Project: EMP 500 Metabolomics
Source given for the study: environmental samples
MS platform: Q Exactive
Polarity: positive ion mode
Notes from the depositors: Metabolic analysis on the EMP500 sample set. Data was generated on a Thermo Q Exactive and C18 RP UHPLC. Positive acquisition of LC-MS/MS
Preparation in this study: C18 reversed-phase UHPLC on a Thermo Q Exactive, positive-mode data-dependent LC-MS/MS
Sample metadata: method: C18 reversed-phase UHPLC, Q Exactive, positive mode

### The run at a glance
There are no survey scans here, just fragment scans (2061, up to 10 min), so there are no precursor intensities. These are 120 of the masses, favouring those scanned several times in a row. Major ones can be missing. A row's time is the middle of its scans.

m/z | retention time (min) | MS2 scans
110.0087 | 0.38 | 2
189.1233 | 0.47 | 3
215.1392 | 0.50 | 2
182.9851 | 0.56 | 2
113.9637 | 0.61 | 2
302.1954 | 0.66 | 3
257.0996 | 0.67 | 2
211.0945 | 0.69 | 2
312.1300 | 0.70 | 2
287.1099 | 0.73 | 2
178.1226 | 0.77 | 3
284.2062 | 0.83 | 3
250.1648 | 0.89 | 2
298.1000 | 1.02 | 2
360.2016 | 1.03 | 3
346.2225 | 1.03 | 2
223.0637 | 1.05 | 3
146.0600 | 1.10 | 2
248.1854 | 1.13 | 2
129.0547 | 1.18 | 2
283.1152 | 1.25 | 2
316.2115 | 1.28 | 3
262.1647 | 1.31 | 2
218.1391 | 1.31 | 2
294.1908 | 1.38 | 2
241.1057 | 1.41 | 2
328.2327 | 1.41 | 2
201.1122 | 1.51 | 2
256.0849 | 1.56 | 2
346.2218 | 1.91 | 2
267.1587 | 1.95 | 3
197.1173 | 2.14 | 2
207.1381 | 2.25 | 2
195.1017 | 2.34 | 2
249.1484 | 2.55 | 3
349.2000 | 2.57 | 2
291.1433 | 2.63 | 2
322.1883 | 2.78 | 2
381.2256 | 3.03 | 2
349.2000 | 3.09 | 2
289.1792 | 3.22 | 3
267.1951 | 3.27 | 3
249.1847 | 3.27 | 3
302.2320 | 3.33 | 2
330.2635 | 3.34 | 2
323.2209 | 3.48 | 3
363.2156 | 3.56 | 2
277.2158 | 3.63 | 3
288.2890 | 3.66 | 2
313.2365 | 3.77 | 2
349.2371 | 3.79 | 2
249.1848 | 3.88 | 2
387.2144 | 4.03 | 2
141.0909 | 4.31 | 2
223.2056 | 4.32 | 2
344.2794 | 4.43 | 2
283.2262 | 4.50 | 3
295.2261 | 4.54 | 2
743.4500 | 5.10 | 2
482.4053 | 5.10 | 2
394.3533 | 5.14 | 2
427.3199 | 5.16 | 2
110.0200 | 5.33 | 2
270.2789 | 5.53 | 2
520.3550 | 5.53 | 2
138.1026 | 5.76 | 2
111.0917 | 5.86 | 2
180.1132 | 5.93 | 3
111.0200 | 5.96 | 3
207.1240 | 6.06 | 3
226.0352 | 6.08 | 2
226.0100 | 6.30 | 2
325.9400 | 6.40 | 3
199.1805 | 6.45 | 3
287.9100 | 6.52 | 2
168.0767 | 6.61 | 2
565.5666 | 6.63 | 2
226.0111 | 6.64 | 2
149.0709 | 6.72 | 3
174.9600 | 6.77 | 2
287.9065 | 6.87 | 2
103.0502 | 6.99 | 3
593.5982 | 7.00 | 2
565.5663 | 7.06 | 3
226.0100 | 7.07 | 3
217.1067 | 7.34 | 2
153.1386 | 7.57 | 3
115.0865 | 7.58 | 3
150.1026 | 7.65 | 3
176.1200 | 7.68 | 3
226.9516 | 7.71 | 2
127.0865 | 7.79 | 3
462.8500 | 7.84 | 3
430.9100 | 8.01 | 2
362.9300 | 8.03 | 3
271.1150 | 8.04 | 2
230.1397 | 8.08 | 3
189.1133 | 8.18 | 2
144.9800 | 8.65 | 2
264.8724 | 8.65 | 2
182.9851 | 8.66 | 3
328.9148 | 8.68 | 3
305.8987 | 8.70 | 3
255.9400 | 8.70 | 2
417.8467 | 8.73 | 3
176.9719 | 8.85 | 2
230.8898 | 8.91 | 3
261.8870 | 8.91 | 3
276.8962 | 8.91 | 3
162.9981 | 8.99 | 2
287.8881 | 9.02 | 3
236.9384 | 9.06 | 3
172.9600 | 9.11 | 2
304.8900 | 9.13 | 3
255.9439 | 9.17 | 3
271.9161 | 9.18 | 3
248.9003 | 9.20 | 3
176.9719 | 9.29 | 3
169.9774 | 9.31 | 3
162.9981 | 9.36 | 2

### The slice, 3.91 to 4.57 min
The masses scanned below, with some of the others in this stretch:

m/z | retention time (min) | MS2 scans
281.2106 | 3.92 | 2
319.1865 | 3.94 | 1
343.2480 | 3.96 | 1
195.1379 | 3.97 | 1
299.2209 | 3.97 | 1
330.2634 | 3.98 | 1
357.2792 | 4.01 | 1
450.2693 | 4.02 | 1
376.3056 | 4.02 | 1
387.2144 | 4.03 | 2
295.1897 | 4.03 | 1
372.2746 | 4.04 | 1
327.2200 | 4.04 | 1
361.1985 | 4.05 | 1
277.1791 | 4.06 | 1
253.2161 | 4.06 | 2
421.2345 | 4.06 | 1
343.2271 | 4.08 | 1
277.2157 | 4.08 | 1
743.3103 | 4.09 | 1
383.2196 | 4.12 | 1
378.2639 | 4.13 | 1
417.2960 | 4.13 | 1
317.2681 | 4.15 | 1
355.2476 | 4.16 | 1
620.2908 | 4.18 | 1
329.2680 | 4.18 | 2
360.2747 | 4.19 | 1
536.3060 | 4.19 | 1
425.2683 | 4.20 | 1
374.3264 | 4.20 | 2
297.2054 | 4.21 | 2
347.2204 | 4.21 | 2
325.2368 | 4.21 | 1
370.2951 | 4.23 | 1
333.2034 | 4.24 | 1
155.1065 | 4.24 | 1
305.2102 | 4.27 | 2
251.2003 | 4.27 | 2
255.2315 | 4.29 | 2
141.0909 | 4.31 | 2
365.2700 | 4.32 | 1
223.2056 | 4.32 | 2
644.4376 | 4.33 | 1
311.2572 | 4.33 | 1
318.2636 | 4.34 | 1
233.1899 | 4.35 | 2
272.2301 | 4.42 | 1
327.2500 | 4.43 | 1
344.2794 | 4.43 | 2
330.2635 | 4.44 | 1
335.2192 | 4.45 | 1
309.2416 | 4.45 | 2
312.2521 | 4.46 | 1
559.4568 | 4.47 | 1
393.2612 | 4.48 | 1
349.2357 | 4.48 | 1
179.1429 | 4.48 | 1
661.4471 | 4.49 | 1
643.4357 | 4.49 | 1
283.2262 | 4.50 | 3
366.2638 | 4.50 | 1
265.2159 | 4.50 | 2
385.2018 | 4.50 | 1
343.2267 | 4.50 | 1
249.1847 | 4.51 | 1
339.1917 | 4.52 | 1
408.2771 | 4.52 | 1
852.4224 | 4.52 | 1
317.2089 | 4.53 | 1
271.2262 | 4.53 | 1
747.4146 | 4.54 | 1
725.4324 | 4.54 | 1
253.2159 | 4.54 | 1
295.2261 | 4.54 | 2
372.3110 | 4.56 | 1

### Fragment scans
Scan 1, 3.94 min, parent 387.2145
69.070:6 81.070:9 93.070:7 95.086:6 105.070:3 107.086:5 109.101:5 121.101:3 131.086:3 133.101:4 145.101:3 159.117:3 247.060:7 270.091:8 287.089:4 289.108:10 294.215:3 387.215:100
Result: C21H32NaO5+; most likely C21H32O5 as [M+Na]+. No structure assigned. This scan alone may not settle the call.
Fragment ions: m/z 69.070 C5H9+; m/z 81.070 C6H9+; m/z 93.070 C7H9+; m/z 95.086 C7H11+; m/z 105.070 C8H9+; m/z 107.086 C8H11+; m/z 109.101 C8H13+; m/z 131.086 C10H11+; m/z 133.101 C10H13+; m/z 145.101 C11H13+; m/z 159.117 C12H15+; m/z 287.089 C14H16NaO5+; m/z 387.215 C21H32NaO5+ precursor

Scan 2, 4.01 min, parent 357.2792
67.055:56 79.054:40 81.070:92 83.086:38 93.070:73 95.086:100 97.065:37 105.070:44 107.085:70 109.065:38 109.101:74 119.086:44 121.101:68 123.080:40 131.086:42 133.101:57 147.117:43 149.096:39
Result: The ion is C24H37O2+.
Ranked candidates for C24H36O2 [M+H]+: 6% CCCC(=O)OCC=C(C)C=CC=C(C)C=CC1=C(C)CCCC1(C)C; 3% prop-2-enyl henicosa-2,4,6,8,10-pentaenoate, C=CCOC(=O)C=CC=CC=CC=CC=CCCCCCCCCCC; 91% other
Fragment ions: m/z 67.055 C5H7+; m/z 79.054 C6H7+; m/z 81.070 C6H9+; m/z 83.086 C6H11+; m/z 93.070 C7H9+; m/z 95.086 C7H11+; m/z 97.065 C6H9O+; m/z 105.070 C8H9+; m/z 107.085 C8H11+; m/z 109.065 C7H9O+; m/z 109.101 C8H13+; m/z 119.086 C9H11+; m/z 123.080 C8H11O+; m/z 131.086 C10H11+; m/z 133.101 C10H13+; m/z 147.117 C11H15+; m/z 149.096 C10H13O+

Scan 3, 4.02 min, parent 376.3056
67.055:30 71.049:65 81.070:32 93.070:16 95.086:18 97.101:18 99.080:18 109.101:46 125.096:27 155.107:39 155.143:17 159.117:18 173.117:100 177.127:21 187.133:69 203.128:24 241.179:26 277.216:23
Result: C20H42NO5+; most likely C20H38O5 as [M+NH4]+. No structure assigned. Class: Fatty Acyls.
Fragment ions: m/z 67.055 C5H7+; m/z 71.049 C4H7O+; m/z 81.070 C6H9+; m/z 93.070 C7H9+; m/z 95.086 C7H11+; m/z 97.101 C7H13+; m/z 99.080 C6H11O+; m/z 109.101 C8H13+; m/z 125.096 C8H13O+; m/z 155.107 C9H15O2+; m/z 155.143 C10H19O+; m/z 159.117 C12H15+; m/z 173.117 C9H17O3+; m/z 177.127 C12H17O+; m/z 187.133 C10H19O3+; m/z 203.128 C10H19O4+; m/z 277.216 C18H29O2+

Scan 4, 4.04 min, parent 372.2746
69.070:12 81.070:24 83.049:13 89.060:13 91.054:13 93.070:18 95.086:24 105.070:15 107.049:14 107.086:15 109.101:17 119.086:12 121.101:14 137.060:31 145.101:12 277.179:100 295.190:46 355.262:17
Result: Best ion formula, uncertain: C20H38NO5+.
Fragment ions: m/z 69.070 C5H9+; m/z 81.070 C6H9+; m/z 83.049 C5H7O+; m/z 91.054 C7H7+; m/z 93.070 C7H9+; m/z 95.086 C7H11+; m/z 105.070 C8H9+; m/z 107.049 C7H7O+; m/z 107.086 C8H11+; m/z 109.101 C8H13+; m/z 119.086 C9H11+; m/z 137.060 C8H9O2+; m/z 145.101 C11H13+; m/z 277.179 C17H25O3+; m/z 295.190 C17H27O4+

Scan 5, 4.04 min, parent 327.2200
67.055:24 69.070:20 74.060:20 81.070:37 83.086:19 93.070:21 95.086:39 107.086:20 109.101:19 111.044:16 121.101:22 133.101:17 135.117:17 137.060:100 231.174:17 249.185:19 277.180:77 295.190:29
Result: Fragments with one fitting formula: 135.117 C10H15+, 133.101 C10H13+, 109.101 C8H13+, 107.086 C8H11+, 95.086 C7H11+, 93.070 C7H9+, 83.086 C6H11+, 81.070 C6H9+, 74.060 C3H8NO+, 69.070 C5H9+, 67.055 C5H7+.

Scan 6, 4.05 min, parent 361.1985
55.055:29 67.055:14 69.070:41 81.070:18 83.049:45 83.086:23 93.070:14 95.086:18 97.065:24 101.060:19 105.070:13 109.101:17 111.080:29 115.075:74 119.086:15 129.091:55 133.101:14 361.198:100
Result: Fragments with one fitting formula: 133.101 C10H13+, 119.086 C9H11+, 109.101 C8H13+, 105.070 C8H9+, 95.086 C7H11+, 93.070 C7H9+, 83.086 C6H11+, 81.070 C6H9+, 69.070 C5H9+, 67.055 C5H7+, 55.055 C4H7+. Formula candidates: C21H29O5+, score 0.29. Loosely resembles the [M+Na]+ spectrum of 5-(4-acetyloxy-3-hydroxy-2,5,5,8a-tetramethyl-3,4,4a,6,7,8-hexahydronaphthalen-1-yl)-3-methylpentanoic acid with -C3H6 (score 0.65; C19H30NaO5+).

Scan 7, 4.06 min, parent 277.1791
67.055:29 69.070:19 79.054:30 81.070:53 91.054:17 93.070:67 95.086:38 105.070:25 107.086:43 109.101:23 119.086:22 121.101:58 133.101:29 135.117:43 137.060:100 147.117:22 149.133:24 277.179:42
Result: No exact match. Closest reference: FA 18:4;O ([M+H-H2O]+ 275.2006), shifted by +1.9793 (+O -CH2). That gives C17H25O3+. The formula is firmer than the structure.
Fragment ions: m/z 67.055 C5H7+; m/z 69.070 C5H9+; m/z 79.054 C6H7+; m/z 81.070 C6H9+; m/z 91.054 C7H7+; m/z 93.070 C7H9+; m/z 95.086 C7H11+; m/z 105.070 C8H9+; m/z 107.086 C8H11+; m/z 109.101 C8H13+; m/z 119.086 C9H11+; m/z 133.101 C10H13+; m/z 135.117 C10H15+; m/z 137.060 C8H9O2+; m/z 147.117 C11H15+; m/z 277.179 C17H25O3+ precursor

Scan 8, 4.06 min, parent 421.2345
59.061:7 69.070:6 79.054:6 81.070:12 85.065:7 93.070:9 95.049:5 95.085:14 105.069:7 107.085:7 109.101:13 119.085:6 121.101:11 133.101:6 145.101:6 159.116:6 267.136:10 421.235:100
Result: [M+Na]+ of C25H34O4; a weak lead is CC(C=O)=CC=CC=C(C)C=CC=C(C)C(O)=CC(=O)C1(C)CC(O)CC1(C)C or something close to it. Another ion of the same compound would help confirm this.
Fragment ions: m/z 69.070 C5H9+; m/z 79.054 C6H7+; m/z 81.070 C6H9+; m/z 85.065 C5H9O+; m/z 93.070 C7H9+; m/z 95.049 C6H7O+; m/z 95.085 C7H11+; m/z 105.069 C8H9+; m/z 107.085 C8H11+; m/z 109.101 C8H13+; m/z 119.085 C9H11+; m/z 133.101 C10H13+; m/z 145.101 C11H13+; m/z 159.116 C12H15+; m/z 267.136 C16H20NaO2+; m/z 421.235 C25H34NaO4+ precursor

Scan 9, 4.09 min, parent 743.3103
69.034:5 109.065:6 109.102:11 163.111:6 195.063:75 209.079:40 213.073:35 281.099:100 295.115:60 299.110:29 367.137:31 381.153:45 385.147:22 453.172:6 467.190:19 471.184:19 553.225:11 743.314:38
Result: C33H52NaO17+; most likely C33H52O17 as [M+Na]+. No structure assigned.
Ranked candidates for C33H52O17 [M+Na]+: 16% COC(=O)CC(C)OC(=O)CC(C)OC(=O)CC(C)OC(=O)CC(C)OC(=O)CC(C)OC(=O)CC(C)OC(=O)CC(C)OC(=O)CC(C)O (in silico); 84% other
Fragment ions: m/z 69.034 C4H5O+; m/z 109.065 C7H9O+; m/z 109.102 C8H13+; m/z 163.111 C11H15O+; m/z 195.063 C8H12NaO4+; m/z 209.079 C9H14NaO4+; m/z 213.073 C8H14NaO5+; m/z 281.099 C12H18NaO6+; m/z 295.115 C13H20NaO6+; m/z 299.110 C12H20NaO7+; m/z 385.147 C16H26NaO9+; m/z 453.172 C20H30NaO10+; m/z 553.225 C25H38NaO12+; m/z 743.314 C33H52NaO17+ precursor

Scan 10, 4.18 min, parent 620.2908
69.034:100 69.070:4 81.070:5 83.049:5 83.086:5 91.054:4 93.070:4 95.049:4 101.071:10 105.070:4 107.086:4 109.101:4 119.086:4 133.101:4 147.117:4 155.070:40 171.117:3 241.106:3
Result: C28H46NO14+; most likely C28H42O14 as [M+NH4]+. No structure assigned.
Fragment ions: m/z 69.034 C4H5O+; m/z 81.070 C6H9+; m/z 83.049 C5H7O+; m/z 83.086 C6H11+; m/z 105.070 C8H9+; m/z 155.070 C8H11O3+

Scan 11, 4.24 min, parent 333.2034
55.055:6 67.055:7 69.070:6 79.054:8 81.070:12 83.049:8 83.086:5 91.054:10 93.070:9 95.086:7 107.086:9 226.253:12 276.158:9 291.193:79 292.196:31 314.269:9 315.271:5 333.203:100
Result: C18H30NaO4+; most likely C18H30O4 as [M+Na]+. No structure assigned.
Fragment ions: m/z 55.055 C4H7+; m/z 67.055 C5H7+; m/z 69.070 C5H9+; m/z 79.054 C6H7+; m/z 81.070 C6H9+; m/z 83.049 C5H7O+; m/z 83.086 C6H11+; m/z 91.054 C7H7+; m/z 93.070 C7H9+; m/z 95.086 C7H11+; m/z 107.086 C8H11+; m/z 291.193 C16H28NaO3+ (loss of C2H2O); m/z 333.203 C18H30NaO4+ precursor

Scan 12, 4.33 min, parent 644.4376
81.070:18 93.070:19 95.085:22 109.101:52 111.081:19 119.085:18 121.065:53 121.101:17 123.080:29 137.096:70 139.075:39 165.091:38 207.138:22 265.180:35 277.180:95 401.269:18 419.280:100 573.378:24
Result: C34H62NO10+; most likely C34H58O10 as [M+NH4]+. No structure assigned.
Fragment ions: m/z 81.070 C6H9+; m/z 93.070 C7H9+; m/z 95.085 C7H11+; m/z 109.101 C8H13+; m/z 111.081 C7H11O+; m/z 119.085 C9H11+; m/z 121.065 C8H9O+; m/z 123.080 C8H11O+; m/z 137.096 C9H13O+; m/z 139.075 C8H11O2+; m/z 165.091 C10H13O2+; m/z 207.138 C13H19O2+; m/z 265.180 C16H25O3+; m/z 277.180 C17H25O3+; m/z 573.378 C34H53O7+

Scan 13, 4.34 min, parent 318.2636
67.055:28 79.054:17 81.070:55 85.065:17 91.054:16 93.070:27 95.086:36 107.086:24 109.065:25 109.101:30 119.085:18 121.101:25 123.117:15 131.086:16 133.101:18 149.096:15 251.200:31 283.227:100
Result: C17H36NO4+; most likely C17H32O4 as [M+NH4]+. No structure assigned.
Fragment ions: m/z 67.055 C5H7+; m/z 79.054 C6H7+; m/z 81.070 C6H9+; m/z 85.065 C5H9O+; m/z 91.054 C7H7+; m/z 93.070 C7H9+; m/z 95.086 C7H11+; m/z 107.086 C8H11+; m/z 109.065 C7H9O+; m/z 109.101 C8H13+; m/z 119.085 C9H11+; m/z 123.117 C9H15+; m/z 131.086 C10H11+; m/z 133.101 C10H13+; m/z 149.096 C10H13O+; m/z 251.200 C16H27O2+; m/z 283.227 C17H31O3+ (loss of H2O + NH3)

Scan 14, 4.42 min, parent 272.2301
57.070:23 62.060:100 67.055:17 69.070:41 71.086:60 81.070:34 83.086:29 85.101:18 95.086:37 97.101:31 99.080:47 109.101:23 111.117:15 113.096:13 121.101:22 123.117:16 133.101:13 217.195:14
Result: The ion is C16H31O3+. The selected precursor is its M+1 isotope peak.

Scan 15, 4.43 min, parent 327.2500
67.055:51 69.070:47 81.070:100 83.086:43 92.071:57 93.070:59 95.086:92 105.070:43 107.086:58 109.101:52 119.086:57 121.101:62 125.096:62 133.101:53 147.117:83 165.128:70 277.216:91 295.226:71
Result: C19H35O4+; most likely C19H34O4 as [M+H]+. No structure assigned.
Fragment ions: m/z 67.055 C5H7+; m/z 69.070 C5H9+; m/z 81.070 C6H9+; m/z 83.086 C6H11+; m/z 93.070 C7H9+; m/z 95.086 C7H11+; m/z 105.070 C8H9+; m/z 107.086 C8H11+; m/z 109.101 C8H13+; m/z 119.086 C9H11+; m/z 125.096 C8H13O+; m/z 133.101 C10H13+; m/z 147.117 C11H15+; m/z 165.128 C11H17O+; m/z 277.216 C18H29O2+; m/z 295.226 C18H31O3+ (loss of CH4O)

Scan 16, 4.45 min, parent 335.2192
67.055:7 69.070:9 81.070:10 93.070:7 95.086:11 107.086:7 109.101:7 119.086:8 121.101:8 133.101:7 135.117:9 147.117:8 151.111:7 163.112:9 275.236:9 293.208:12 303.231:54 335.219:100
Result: Fragments with one fitting formula: 135.117 C10H15+, 133.101 C10H13+, 119.086 C9H11+, 109.101 C8H13+, 107.086 C8H11+, 95.086 C7H11+, 93.070 C7H9+, 81.070 C6H9+, 69.070 C5H9+, 67.055 C5H7+. Formula candidates: C18H32NaO4+, score 0.17.

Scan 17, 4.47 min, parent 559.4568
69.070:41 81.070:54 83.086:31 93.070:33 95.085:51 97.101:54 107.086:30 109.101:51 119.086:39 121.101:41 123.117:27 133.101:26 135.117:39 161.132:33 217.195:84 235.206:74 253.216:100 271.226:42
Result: Formula candidates: C32H63O7+, score 0.74. If right, neutral C32H62O7, [M+H]+. Under C32H63O7+: fragments: 271.226 C16H31O3+, 253.216 C16H29O2+, 235.206 C16H27O+, 217.195 C16H25+, 161.132 C12H17+, 135.117 C10H15+, 133.101 C10H13+, 123.117 C9H15+, 119.086 C9H11+, 109.101 C8H13+, 107.086 C8H11+, 97.101 C7H13+, 95.085 C7H11+, 93.070 C7H9+, 83.086 C6H11+, 81.070 C6H9+, 69.070 C5H9+.

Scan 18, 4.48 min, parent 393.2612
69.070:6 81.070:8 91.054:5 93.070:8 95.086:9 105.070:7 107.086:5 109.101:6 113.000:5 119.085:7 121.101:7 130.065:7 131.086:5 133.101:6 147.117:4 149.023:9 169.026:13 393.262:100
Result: Fragments with one fitting formula: 147.117 C11H15+, 133.101 C10H13+, 131.086 C10H11+, 130.065 C9H8N+, 119.085 C9H11+, 109.101 C8H13+, 107.086 C8H11+, 105.070 C8H9+, 95.086 C7H11+, 93.070 C7H9+, 91.054 C7H7+, 81.070 C6H9+, 69.070 C5H9+. Commonly read as 130.065 (indole methylene), 91.054 (benzyl or tropylium), though other structures fit.

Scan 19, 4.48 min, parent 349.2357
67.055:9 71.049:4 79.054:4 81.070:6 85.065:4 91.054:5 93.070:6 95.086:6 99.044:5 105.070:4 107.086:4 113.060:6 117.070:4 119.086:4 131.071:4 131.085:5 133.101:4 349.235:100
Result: Best ion formula, uncertain: C19H34NaO4+. Class: Fatty Acyls. Another ion of the same compound would help confirm this.
Fragment ions: m/z 67.055 C5H7+; m/z 71.049 C4H7O+; m/z 79.054 C6H7+; m/z 81.070 C6H9+; m/z 85.065 C5H9O+; m/z 91.054 C7H7+; m/z 93.070 C7H9+; m/z 95.086 C7H11+; m/z 99.044 C5H7O2+; m/z 105.070 C8H9+; m/z 107.086 C8H11+; m/z 113.060 C6H9O2+; m/z 117.070 C9H9+; m/z 119.086 C9H11+; m/z 131.071 C6H11O3+; m/z 131.085 C10H11+; m/z 133.101 C10H13+; m/z 349.235 C19H34NaO4+ precursor

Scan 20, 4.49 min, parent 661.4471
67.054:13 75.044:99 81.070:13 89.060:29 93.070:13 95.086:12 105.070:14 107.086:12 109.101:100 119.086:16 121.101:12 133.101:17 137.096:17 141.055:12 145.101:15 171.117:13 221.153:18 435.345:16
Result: C42H61O6+; most likely C42H60O6 as [M+H]+. No structure assigned.
Ranked candidates for C42H60O6 [M+H]+: 26% CC(=O)OC1CC(C)(C)C(=CCC(C)=CC=CC(C)=CC=CC=C(C)C=CC=C(C)C(=O)CC23OC2(C)CC(O)CC3(C)C)C(C)(O)C1; 3% CCOOC1CC(C)(C)C(=C=CC(C)=CC=CC(C)=CC=CC=C(C)C=CC=C(C)C(=O)CC23OC2(C)CC(O)CC3(C)C)C(C)(O)C1; 71% other
Fragment ions: m/z 67.054 C5H7+; m/z 75.044 C3H7O2+; m/z 81.070 C6H9+; m/z 93.070 C7H9+; m/z 95.086 C7H11+; m/z 105.070 C8H9+; m/z 107.086 C8H11+; m/z 109.101 C8H13+; m/z 119.086 C9H11+; m/z 133.101 C10H13+; m/z 137.096 C9H13O+; m/z 141.055 C7H9O3+; m/z 145.101 C11H13+; m/z 171.117 C13H15+; m/z 221.153 C14H21O2+; m/z 435.345 C27H47O4+

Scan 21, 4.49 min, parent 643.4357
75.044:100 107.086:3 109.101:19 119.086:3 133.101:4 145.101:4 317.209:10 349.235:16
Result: The ion is C42H59O5+. Another ion of the same compound would help confirm this.
Fragment ions: m/z 75.044 C3H7O2+; m/z 109.101 C8H13+; m/z 133.101 C10H13+

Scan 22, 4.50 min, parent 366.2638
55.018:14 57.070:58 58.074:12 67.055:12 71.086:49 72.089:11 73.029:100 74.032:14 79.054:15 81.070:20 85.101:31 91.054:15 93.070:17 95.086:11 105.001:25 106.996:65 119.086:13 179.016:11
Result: Best ion formula, uncertain: C21H36NO4+.
Fragment ions: m/z 55.018 C3H3O+; m/z 57.070 C4H9+; m/z 67.055 C5H7+; m/z 71.086 C5H11+; m/z 73.029 C3H5O2+; m/z 79.054 C6H7+; m/z 81.070 C6H9+; m/z 85.101 C6H13+; m/z 91.054 C7H7+; m/z 93.070 C7H9+; m/z 95.086 C7H11+; m/z 119.086 C9H11+

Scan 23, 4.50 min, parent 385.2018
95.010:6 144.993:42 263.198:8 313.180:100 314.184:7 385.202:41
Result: Best ion formula, uncertain: C18H34NaO5S+.
Ranked candidates for C18H34O5S [M+Na]+: 13% CCCCCCCCCCCCOC(=O)CCS(=O)CCC(=O)O (in silico); 87% other
Fragment ions: m/z 95.010 C3H4NaO2+; m/z 144.993 C3H6NaO3S+; m/z 263.198 C15H28NaO2+; m/z 313.180 C15H30NaO3S+ (loss of C3H4O2); m/z 385.202 C18H34NaO5S+ precursor

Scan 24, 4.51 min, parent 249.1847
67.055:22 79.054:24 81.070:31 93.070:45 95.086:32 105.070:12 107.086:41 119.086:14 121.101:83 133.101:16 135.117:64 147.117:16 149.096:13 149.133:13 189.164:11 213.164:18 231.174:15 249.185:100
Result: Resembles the [M+H-H2O]+ spectrum of FA 18:3;O (m/z 277.2162); the precursor differs by -C2H4. Ion formula C16H25O2+. Treat the relationship as a lead only.
Fragment ions: m/z 67.055 C5H7+; m/z 79.054 C6H7+; m/z 81.070 C6H9+; m/z 93.070 C7H9+; m/z 95.086 C7H11+; m/z 105.070 C8H9+; m/z 107.086 C8H11+; m/z 119.086 C9H11+; m/z 133.101 C10H13+; m/z 135.117 C10H15+; m/z 147.117 C11H15+; m/z 149.096 C10H13O+; m/z 149.133 C11H17+; m/z 189.164 C14H21+ (loss of C2H4O2); m/z 213.164 C16H21+ (loss of 2 H2O); m/z 231.174 C16H23O+ (loss of H2O); m/z 249.185 C16H25O2+ precursor

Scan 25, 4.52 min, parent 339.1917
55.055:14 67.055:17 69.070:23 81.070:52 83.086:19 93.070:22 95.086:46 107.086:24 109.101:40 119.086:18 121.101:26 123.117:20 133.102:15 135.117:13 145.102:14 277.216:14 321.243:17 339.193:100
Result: C20H28NaO3+; most likely C20H28O3 as [M+Na]+. No structure assigned.
Fragment ions: m/z 55.055 C4H7+; m/z 67.055 C5H7+; m/z 69.070 C5H9+; m/z 81.070 C6H9+; m/z 83.086 C6H11+; m/z 93.070 C7H9+; m/z 95.086 C7H11+; m/z 107.086 C8H11+; m/z 109.101 C8H13+; m/z 119.086 C9H11+; m/z 123.117 C9H15+; m/z 133.102 C10H13+; m/z 135.117 C10H15+; m/z 145.102 C11H13+; m/z 339.193 C20H28NaO3+ precursor

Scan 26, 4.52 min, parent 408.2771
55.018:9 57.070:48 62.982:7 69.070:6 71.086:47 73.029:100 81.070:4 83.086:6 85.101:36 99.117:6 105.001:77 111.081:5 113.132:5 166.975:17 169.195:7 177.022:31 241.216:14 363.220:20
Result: Best ion formula, uncertain: C20H42NO5S+.
Fragment ions: m/z 55.018 C3H3O+; m/z 57.070 C4H9+; m/z 69.070 C5H9+; m/z 71.086 C5H11+; m/z 73.029 C3H5O2+; m/z 81.070 C6H9+; m/z 83.086 C6H11+; m/z 85.101 C6H13+; m/z 99.117 C7H15+; m/z 105.001 C3H5O2S+; m/z 111.081 C7H11O+; m/z 113.132 C8H17+; m/z 169.195 C12H25+; m/z 177.022 C6H9O4S+; m/z 241.216 C15H29O2+; m/z 363.220 C18H35O5S+ (loss of C2H7N)

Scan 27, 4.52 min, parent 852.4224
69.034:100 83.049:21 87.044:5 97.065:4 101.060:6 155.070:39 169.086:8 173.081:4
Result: Fragments with one fitting formula: 87.044 C4H7O2+, 69.034 C4H5O+.

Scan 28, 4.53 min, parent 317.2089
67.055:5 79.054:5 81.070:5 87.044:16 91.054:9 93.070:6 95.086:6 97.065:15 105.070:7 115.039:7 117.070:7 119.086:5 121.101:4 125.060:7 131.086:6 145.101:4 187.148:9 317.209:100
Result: Appears at about the same time as scan 25, and together they fit one molecule, C20H28O3, as [M+Na]+ there and [M+H]+ here. From this scan alone: The ion is C18H30NaO3+. Another ion of the same compound would help confirm this.
Fragment ions: m/z 67.055 C5H7+; m/z 79.054 C6H7+; m/z 81.070 C6H9+; m/z 87.044 C4H7O2+; m/z 91.054 C7H7+; m/z 93.070 C7H9+; m/z 95.086 C7H11+; m/z 97.065 C6H9O+; m/z 105.070 C8H9+; m/z 115.039 C5H7O3+; m/z 117.070 C9H9+; m/z 119.086 C9H11+; m/z 125.060 C7H9O2+; m/z 131.086 C10H11+; m/z 145.101 C11H13+; m/z 187.148 C14H19+; m/z 317.209 C18H30NaO3+ precursor

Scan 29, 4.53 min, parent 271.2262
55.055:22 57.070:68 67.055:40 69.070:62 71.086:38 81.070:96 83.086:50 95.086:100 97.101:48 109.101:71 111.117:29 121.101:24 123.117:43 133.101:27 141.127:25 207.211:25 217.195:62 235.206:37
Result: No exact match. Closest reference: Neodihydroprotolichesterinic acid, CC1C(=O)OC(CCCCCCCCCC(C)(C)C)C1C(=O)O ([M+H]+ 327.2530), shifted by -56.0262 (-C3H4O). Likely C16H30O3, observed as [M+H]+. The scaffold is a hypothesis.
Fragment ions: m/z 55.055 C4H7+; m/z 57.070 C4H9+; m/z 67.055 C5H7+; m/z 69.070 C5H9+; m/z 71.086 C5H11+; m/z 81.070 C6H9+; m/z 83.086 C6H11+; m/z 95.086 C7H11+; m/z 97.101 C7H13+; m/z 109.101 C8H13+; m/z 111.117 C8H15+; m/z 123.117 C9H15+; m/z 133.101 C10H13+; m/z 207.211 C15H27+ (loss of CH2O2 + H2O); m/z 217.195 C16H25+ (loss of 3 H2O); m/z 235.206 C16H27O+ (loss of 2 H2O)

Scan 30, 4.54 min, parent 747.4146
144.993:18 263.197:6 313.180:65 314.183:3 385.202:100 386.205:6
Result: Best ion formula, uncertain: C36H68NaO10S2+.
Fragment ions: m/z 144.993 C3H6NaO3S+; m/z 263.197 C15H28NaO2+

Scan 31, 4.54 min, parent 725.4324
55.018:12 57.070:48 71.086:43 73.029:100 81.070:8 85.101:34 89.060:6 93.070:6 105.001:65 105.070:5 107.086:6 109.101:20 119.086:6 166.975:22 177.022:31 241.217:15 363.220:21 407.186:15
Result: Best ion formula, uncertain: C36H69O10S2+. Another ion of the same compound would help confirm this.
Fragment ions: m/z 55.018 C3H3O+; m/z 57.070 C4H9+; m/z 71.086 C5H11+; m/z 73.029 C3H5O2+; m/z 81.070 C6H9+; m/z 85.101 C6H13+; m/z 93.070 C7H9+; m/z 105.001 C3H5O2S+; m/z 105.070 C8H9+; m/z 107.086 C8H11+; m/z 109.101 C8H13+; m/z 119.086 C9H11+; m/z 177.022 C6H9O4S+; m/z 241.217 C15H29O2+; m/z 363.220 C18H35O5S+

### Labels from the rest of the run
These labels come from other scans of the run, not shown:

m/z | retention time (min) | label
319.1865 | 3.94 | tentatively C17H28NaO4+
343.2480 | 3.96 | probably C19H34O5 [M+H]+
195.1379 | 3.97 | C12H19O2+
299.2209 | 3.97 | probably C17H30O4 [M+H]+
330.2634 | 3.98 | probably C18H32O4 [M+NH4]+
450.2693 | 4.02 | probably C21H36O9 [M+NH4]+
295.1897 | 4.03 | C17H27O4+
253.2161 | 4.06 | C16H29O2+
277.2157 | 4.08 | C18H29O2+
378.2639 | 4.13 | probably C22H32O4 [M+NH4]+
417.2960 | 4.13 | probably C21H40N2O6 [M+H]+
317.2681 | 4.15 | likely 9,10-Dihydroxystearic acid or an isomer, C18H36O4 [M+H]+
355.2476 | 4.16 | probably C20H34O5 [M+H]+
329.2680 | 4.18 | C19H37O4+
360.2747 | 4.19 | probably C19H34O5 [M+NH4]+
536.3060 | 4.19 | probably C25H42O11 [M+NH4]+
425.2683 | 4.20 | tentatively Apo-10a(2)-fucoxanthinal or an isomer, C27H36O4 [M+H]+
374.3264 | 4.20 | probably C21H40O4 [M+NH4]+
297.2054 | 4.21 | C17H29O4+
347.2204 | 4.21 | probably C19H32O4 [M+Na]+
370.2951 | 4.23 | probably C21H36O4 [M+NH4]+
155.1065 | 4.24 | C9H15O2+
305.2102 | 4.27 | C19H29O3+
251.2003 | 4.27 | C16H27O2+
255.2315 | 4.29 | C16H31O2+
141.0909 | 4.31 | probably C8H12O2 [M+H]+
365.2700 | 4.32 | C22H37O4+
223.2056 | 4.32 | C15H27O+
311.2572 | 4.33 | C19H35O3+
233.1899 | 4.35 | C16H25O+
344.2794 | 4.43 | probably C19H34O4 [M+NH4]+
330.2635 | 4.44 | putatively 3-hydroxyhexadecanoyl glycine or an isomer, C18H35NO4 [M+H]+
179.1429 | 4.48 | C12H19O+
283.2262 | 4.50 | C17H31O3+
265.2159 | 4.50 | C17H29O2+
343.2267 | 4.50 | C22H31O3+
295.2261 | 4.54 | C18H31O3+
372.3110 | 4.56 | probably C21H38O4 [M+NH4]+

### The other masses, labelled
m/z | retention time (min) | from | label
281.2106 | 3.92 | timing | probably [M+H-H2O]+ of the molecule that gives 299.2209 (C17H30O4)
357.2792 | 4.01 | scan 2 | C24H37O2+
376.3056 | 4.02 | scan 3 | probably C20H38O5 [M+NH4]+
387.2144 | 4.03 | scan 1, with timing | probably C21H32O5 [M+Na]+, though it may just be [M+2Na-H]+ of the molecule that gives 343.2480 (C19H34O5)
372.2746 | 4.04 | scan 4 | tentatively C20H38NO5+
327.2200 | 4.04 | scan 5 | unlabelled
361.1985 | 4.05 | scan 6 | unlabelled
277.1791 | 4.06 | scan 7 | C17H25O3+
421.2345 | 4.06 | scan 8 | tentatively CC(C=O)=CC=CC=C(C)C=CC=C(C)C(O)=CC(=O)C1(C)CC(O)CC1(C)C or an isomer, C25H34O4 [M+Na]+
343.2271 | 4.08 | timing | probably [M+H-H2O]+ of the molecule that gives 378.2639 (C22H32O4)
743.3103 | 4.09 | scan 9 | probably C33H52O17 [M+Na]+
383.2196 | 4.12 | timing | probably [M+Na]+ of the molecule that gives 378.2639 (C22H32O4)
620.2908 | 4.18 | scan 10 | probably C28H42O14 [M+NH4]+
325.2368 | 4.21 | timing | probably [M+H]+ of the molecule that gives 347.2204 (C19H32O4)
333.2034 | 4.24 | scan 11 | probably C18H30O4 [M+Na]+
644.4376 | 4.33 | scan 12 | probably C34H58O10 [M+NH4]+
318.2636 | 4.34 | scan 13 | probably C17H32O4 [M+NH4]+
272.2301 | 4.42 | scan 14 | perhaps an isotope peak of C16H31O3+
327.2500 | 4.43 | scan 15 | probably C19H34O4 [M+H]+
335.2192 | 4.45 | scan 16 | unlabelled
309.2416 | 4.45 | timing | probably [M+H-H2O]+ of the molecule that gives 327.2500 (C19H34O4)
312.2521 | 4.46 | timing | probably [M+H-H2O]+ of the molecule that gives 330.2635 (putatively 3-hydroxyhexadecanoyl glycine or an isomer)
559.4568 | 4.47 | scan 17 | unlabelled
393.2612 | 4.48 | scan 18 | unlabelled
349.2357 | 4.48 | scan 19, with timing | probably [M+Na]+ of the molecule that gives 344.2794 (C19H34O4)
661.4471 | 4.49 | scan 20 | probably C42H60O6 [M+H]+
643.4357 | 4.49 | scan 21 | probably C42H59O5+
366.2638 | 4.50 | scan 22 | tentatively C21H36NO4+
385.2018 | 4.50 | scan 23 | tentatively C18H34NaO5S+
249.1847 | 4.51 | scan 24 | C16H25O2+
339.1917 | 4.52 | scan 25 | probably C20H28O3 [M+Na]+
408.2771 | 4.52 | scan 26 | tentatively C20H42NO5S+
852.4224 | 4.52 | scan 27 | unlabelled
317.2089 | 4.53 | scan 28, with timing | probably C18H30NaO3+, though it may just be [M+H]+ of the molecule that gives 339.1917 (C20H28O3)
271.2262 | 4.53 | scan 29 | probably C16H30O3 [M+H]+
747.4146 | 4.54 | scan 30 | tentatively C36H68NaO10S2+
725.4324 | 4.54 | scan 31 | tentatively C36H69O10S2+
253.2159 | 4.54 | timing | probably [M+H-H2O]+ of the molecule that gives 271.2262 (C16H30O3)

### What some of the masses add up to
- At 3.97 min, 2 masses probably come from one molecule, C17H30O4: 299.2209 [M+H]+ and 281.2106 [M+H-H2O]+.
- At 4.13 min, 3 masses probably come from one molecule, C22H32O4: 378.2639 [M+NH4]+, 383.2196 [M+Na]+ and 343.2271 [M+H-H2O]+.
- At 4.21 min, 2 masses probably come from one molecule, C19H32O4: 347.2204 [M+Na]+ and 325.2368 [M+H]+.
- At 4.43 min, 2 masses probably come from one molecule, C19H34O4: 327.2500 [M+H]+ and 309.2416 [M+H-H2O]+.
- At 4.43 min, 2 masses probably come from one molecule, C19H34O4: 344.2794 [M+NH4]+ and 349.2357 [M+Na]+.
- At 4.44 min, 2 masses probably come from one molecule, putatively 3-hydroxyhexadecanoyl glycine or an isomer (C18H35NO4): 330.2635 [M+H]+ and 312.2521 [M+H-H2O]+.
- At 4.53 min, 2 masses probably come from one molecule, C16H30O3: 271.2262 [M+H]+ and 253.2159 [M+H-H2O]+.